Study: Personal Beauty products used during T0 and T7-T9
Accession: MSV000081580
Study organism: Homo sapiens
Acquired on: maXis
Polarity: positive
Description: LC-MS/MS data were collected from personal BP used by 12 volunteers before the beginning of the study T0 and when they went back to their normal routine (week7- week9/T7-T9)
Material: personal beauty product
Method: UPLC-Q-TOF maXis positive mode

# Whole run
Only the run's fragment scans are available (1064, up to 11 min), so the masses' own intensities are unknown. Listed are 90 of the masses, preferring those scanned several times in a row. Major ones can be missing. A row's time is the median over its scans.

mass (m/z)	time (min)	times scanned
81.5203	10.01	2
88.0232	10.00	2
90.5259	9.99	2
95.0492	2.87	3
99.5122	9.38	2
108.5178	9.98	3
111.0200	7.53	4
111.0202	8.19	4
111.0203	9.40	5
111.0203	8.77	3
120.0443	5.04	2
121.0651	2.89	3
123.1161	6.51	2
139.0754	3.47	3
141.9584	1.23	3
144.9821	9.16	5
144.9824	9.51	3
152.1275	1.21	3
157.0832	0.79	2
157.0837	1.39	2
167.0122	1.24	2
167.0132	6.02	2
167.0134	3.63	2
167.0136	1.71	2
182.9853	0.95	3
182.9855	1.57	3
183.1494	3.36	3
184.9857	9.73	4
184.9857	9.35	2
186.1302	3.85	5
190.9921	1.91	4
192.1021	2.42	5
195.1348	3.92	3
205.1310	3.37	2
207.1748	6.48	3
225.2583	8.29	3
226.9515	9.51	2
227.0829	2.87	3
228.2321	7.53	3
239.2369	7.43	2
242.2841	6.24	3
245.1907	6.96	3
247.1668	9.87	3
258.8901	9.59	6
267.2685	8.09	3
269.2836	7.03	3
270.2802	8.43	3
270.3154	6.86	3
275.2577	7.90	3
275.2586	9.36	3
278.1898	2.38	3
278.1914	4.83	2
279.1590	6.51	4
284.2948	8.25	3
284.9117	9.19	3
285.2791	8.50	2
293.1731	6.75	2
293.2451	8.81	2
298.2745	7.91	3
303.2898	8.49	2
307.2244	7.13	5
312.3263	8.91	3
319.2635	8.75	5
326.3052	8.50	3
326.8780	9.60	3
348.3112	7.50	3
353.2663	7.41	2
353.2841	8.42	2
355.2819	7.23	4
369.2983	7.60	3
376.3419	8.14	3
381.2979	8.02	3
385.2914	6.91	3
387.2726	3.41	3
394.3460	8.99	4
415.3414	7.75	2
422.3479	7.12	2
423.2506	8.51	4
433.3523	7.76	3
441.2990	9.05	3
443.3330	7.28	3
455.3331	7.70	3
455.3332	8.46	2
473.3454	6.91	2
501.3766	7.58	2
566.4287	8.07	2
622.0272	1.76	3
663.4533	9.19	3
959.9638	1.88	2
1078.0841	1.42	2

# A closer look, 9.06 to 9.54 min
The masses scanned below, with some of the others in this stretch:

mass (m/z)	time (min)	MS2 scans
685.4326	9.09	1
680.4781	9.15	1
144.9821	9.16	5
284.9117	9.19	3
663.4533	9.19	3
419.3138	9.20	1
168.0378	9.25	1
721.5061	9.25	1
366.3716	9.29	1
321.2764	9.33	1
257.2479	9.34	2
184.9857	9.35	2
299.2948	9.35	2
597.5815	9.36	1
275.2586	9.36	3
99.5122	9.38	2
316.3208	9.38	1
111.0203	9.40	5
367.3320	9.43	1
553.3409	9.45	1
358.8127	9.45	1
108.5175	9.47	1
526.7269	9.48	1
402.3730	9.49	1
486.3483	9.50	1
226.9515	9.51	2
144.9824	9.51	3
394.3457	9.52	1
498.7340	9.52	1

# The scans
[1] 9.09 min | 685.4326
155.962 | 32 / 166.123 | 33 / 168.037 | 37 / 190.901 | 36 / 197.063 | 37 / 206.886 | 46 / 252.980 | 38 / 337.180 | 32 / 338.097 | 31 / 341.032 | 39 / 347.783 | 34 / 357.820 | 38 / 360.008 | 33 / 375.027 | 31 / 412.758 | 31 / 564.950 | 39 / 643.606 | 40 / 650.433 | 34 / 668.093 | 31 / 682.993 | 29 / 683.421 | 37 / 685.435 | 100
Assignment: Tentative composition C42H63NaO4P+. This ion alone may not settle the call. Much of the strong signal is not assigned to this ion.

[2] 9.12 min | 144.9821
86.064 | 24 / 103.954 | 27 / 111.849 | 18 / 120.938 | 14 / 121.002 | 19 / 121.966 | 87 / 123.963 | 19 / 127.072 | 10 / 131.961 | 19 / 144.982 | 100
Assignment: Likely inorganic or metal-containing ion. Estimated probability 0.80.

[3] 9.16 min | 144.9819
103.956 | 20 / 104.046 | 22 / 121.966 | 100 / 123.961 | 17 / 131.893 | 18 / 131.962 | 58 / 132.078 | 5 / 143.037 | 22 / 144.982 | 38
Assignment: Reads as iron adduct ion (FeC3H7NO2+). A better scan would help confirm this. Estimated probability 0.93.

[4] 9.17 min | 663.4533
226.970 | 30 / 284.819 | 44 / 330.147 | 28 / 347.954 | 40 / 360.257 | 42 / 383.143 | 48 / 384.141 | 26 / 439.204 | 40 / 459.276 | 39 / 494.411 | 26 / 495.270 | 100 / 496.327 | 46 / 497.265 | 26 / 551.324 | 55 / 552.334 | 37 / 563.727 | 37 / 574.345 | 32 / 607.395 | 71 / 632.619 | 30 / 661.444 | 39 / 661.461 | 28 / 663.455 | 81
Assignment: C42H64O4P+; most likely C42H63O4P as [M+H]+. No structure assigned. Much of the strong signal is not assigned to this ion.

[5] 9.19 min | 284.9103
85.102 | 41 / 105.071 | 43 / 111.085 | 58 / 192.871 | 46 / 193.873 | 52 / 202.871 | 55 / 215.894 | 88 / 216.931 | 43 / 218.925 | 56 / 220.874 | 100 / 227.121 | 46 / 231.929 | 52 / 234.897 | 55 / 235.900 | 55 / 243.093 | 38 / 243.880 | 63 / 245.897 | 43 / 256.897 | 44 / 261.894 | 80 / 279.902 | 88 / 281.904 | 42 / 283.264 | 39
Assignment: Not annotated.

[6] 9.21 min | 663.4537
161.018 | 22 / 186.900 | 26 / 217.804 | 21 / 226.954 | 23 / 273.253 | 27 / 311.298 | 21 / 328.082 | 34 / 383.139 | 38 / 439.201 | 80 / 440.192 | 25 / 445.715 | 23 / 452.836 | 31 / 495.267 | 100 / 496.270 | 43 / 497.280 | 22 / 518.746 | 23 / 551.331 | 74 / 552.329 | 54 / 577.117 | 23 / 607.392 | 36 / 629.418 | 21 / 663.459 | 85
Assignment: Tentatively Tris(2,4-di-tert-butylphenyl)phosphate, CC(C)(C)c1ccc(OP(=O)(Oc2ccc(C(C)(C)C)cc2C(C)(C)C)Oc2ccc(C(C)(C)C)cc2C(C)(C)C)c(C(C)(C)C)c1 (C42H63O4P, [M+H]+). Much of the strong signal is not assigned to this ion.

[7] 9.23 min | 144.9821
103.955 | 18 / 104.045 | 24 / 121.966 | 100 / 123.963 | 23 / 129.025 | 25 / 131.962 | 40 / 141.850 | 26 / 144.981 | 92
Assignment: Reads as iron adduct ion (FeC3H7NO2+). A better scan would help confirm this. Estimated probability 0.93.

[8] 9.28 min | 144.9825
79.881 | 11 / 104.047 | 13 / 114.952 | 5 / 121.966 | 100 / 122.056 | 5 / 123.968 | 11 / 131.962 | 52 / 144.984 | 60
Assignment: Likely inorganic or metal-containing ion. Estimated probability 0.80.

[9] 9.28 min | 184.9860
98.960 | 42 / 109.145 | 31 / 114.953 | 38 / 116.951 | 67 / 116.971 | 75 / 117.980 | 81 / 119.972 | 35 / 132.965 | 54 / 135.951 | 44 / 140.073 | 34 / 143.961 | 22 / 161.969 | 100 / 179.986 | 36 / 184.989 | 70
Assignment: Likely inorganic or metal-containing ion. A better scan would help confirm this. Estimated probability 0.77.

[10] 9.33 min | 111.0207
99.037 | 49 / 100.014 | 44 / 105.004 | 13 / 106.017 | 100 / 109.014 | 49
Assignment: Tentative composition C2H8O3P+. Much of the strong signal is not assigned to this ion.

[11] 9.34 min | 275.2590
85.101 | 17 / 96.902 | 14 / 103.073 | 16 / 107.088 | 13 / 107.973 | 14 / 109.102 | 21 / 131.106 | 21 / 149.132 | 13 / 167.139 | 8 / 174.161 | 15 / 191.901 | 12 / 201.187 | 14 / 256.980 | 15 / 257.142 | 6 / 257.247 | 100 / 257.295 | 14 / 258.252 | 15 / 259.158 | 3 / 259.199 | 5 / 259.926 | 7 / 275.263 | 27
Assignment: Neutral losses: H2O to 257.247. Tentative formulas, best first: C16H35O3+ 0.71. Top candidate: [M+H]+ of C16H34O3. If C16H35O3+: assigned ions: 257.247 C16H33O2+, 149.132 C11H17+, 131.106 C7H15O2+, 109.102 C8H13+, 85.101 C6H13+.

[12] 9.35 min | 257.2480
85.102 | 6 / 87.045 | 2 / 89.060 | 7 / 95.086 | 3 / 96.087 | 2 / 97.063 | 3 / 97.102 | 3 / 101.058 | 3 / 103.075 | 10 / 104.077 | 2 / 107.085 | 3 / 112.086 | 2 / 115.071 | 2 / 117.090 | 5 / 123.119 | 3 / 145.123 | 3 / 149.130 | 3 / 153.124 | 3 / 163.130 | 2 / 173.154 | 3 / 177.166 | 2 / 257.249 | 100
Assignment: Ion formula C16H33O2+; adduct and structure open. Estimated probability 0.99. Class: Fatty Acyls. May be an in-source fragment.
Assigned peaks:
- m/z 257.249 C16H33O2+ precursor
- m/z 173.154 C10H21O2+ (loss of C6H12)
- m/z 145.123 C8H17O2+
- m/z 117.090 C6H13O2+
- m/z 107.085 C8H11+
- m/z 103.075 C5H11O2+
- m/z 101.058 C5H9O2+
- m/z 97.102 C7H13+
- m/z 97.063 C6H9O+
- m/z 95.086 C7H11+
- m/z 87.045 C4H7O2+
- m/z 85.102 C6H13+

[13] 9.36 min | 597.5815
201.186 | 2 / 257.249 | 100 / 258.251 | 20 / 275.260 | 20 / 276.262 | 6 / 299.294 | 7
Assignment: Ion formula C38H77O4+; adduct and structure open. Estimated probability 1.00. Class: Fatty Acyls.
Assigned peaks:
- m/z 299.294 C19H39O2+
- m/z 275.260 C16H35O3+
- m/z 257.249 C16H33O2+
Ranked candidates for C19H38O2 [2M+H]+:
- Isopropyl palmitate, CCCCCCCCCCCCCCCC(=O)OC(C)C: 0.22
- not listed: 0.78

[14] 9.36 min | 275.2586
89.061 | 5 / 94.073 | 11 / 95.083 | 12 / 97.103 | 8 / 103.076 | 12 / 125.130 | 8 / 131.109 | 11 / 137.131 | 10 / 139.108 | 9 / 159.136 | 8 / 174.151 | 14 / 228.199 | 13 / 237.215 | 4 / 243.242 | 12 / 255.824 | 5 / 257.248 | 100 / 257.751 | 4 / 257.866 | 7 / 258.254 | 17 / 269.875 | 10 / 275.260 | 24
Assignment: Tentative composition C16H35O3+. Estimated probability 0.64.
Assigned peaks:
- m/z 275.260 C16H35O3+ precursor
- m/z 257.248 C16H33O2+ (loss of H2O)
- m/z 159.136 C9H19O2+
- m/z 137.131 C10H17+
- m/z 103.076 C5H11O2+

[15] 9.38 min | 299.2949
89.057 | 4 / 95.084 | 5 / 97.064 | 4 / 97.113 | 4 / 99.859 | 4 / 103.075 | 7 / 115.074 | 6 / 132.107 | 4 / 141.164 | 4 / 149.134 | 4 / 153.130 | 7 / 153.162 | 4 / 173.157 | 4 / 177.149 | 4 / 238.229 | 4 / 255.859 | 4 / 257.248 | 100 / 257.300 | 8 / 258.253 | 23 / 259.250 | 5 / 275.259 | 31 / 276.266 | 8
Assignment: [M+H]+ of C19H38O2; a weak lead is Isopropyl palmitate, CCCCCCCCCCCCCCCC(=O)OC(C)C or something close to it. Estimated probability 0.51. Class: Fatty Acyls.
Assigned peaks:
- m/z 257.248 C16H33O2+ (loss of C3H6)
- m/z 141.164 C10H21+
- m/z 103.075 C5H11O2+
- m/z 95.084 C7H11+
Ranked candidates for C19H38O2 [M+H]+:
- Isopropyl palmitate, CCCCCCCCCCCCCCCC(=O)OC(C)C: 0.32
- Methyl stearate, CCCCCCCCCCCCCCCCCC(=O)OC: 0.07
- not listed: 0.61

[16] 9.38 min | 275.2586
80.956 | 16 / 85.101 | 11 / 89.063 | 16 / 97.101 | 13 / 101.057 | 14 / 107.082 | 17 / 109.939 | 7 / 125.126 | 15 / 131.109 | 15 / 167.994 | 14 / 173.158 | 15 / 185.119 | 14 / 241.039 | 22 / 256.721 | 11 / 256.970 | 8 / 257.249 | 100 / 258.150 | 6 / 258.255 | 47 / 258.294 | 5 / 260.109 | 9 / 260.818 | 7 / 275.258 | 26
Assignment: Tentative formulas, best first: C16H35O3+ 0.76. Top candidate: [M+H]+ of C16H34O3. If C16H35O3+: assigned ions: 257.249 C16H33O2+, 97.101 C7H13+, 85.101 C6H13+.

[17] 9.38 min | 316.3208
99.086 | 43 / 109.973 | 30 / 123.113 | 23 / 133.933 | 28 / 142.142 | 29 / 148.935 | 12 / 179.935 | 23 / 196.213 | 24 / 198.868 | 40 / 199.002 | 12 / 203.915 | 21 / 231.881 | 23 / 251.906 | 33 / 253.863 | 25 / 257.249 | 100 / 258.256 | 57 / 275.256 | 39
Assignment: Appears at about the same time as scan 15, and together they fit one molecule, C19H38O2, as [M+H]+ there and [M+NH4]+ here. So this ion is probably C19H42NO2+.

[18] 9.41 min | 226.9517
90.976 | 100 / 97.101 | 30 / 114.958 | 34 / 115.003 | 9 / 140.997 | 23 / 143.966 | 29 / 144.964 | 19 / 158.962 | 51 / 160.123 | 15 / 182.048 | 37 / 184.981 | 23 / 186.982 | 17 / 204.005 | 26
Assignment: Likely salt cluster ion. A better scan would help confirm this. Estimated probability 0.77.

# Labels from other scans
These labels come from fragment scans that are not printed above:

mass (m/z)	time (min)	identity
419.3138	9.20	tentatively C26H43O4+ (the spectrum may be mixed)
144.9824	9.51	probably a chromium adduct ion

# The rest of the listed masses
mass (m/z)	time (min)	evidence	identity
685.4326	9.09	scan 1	tentatively C42H63NaO4P+ (the spectrum may be mixed)
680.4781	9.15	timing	probably [M+NH4]+ of the molecule that gives 663.4533 (tentatively Tris(2,4-di-tert-butylphenyl)phosphate), usually a lab contaminant
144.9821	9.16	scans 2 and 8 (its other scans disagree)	probably an inorganic or metal-containing ion
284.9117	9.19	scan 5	unknown
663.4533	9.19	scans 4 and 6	tentatively Tris(2,4-di-tert-butylphenyl)phosphate, C42H63O4P [M+H]+ (the spectrum may be mixed), usually a lab contaminant
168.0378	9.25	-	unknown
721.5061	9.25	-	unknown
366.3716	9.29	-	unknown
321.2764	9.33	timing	probably [M+Na]+ of the molecule that gives 299.2948 (tentatively Isopropyl palmitate or an isomer), usually a lab contaminant
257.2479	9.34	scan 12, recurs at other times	C16H33O2+ (perhaps background, or a peak's tail)
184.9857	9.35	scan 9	probably an inorganic or metal-containing ion
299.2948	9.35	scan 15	tentatively Isopropyl palmitate or an isomer, C19H38O2 [M+H]+, usually a lab contaminant
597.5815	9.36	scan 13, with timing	probably [2M+H]+ of the molecule that gives 299.2948 (tentatively Isopropyl palmitate or an isomer), usually a lab contaminant
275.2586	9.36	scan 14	tentatively C16H35O3+
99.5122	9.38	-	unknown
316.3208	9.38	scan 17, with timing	probably [M+NH4]+ of the molecule that gives 299.2948 (tentatively Isopropyl palmitate or an isomer), usually a lab contaminant
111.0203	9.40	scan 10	tentatively C2H8O3P+ (the spectrum may be mixed)
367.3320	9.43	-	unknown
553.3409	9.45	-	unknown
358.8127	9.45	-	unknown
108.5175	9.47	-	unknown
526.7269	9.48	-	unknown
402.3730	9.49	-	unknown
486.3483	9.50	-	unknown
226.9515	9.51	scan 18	probably a salt cluster ion
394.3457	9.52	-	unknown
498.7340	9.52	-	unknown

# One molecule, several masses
- At 9.19 min, 2 masses probably come from one molecule, tentatively Tris(2,4-di-tert-butylphenyl)phosphate (C42H63O4P), usually a lab contaminant: 663.4533 [M+H]+ and 680.4781 [M+NH4]+.
- At 9.35 min, 4 masses probably come from one molecule, tentatively Isopropyl palmitate or an isomer (C19H38O2), usually a lab contaminant: 299.2948 [M+H]+, 321.2764 [M+Na]+, 316.3208 [M+NH4]+ and 597.5815 [2M+H]+.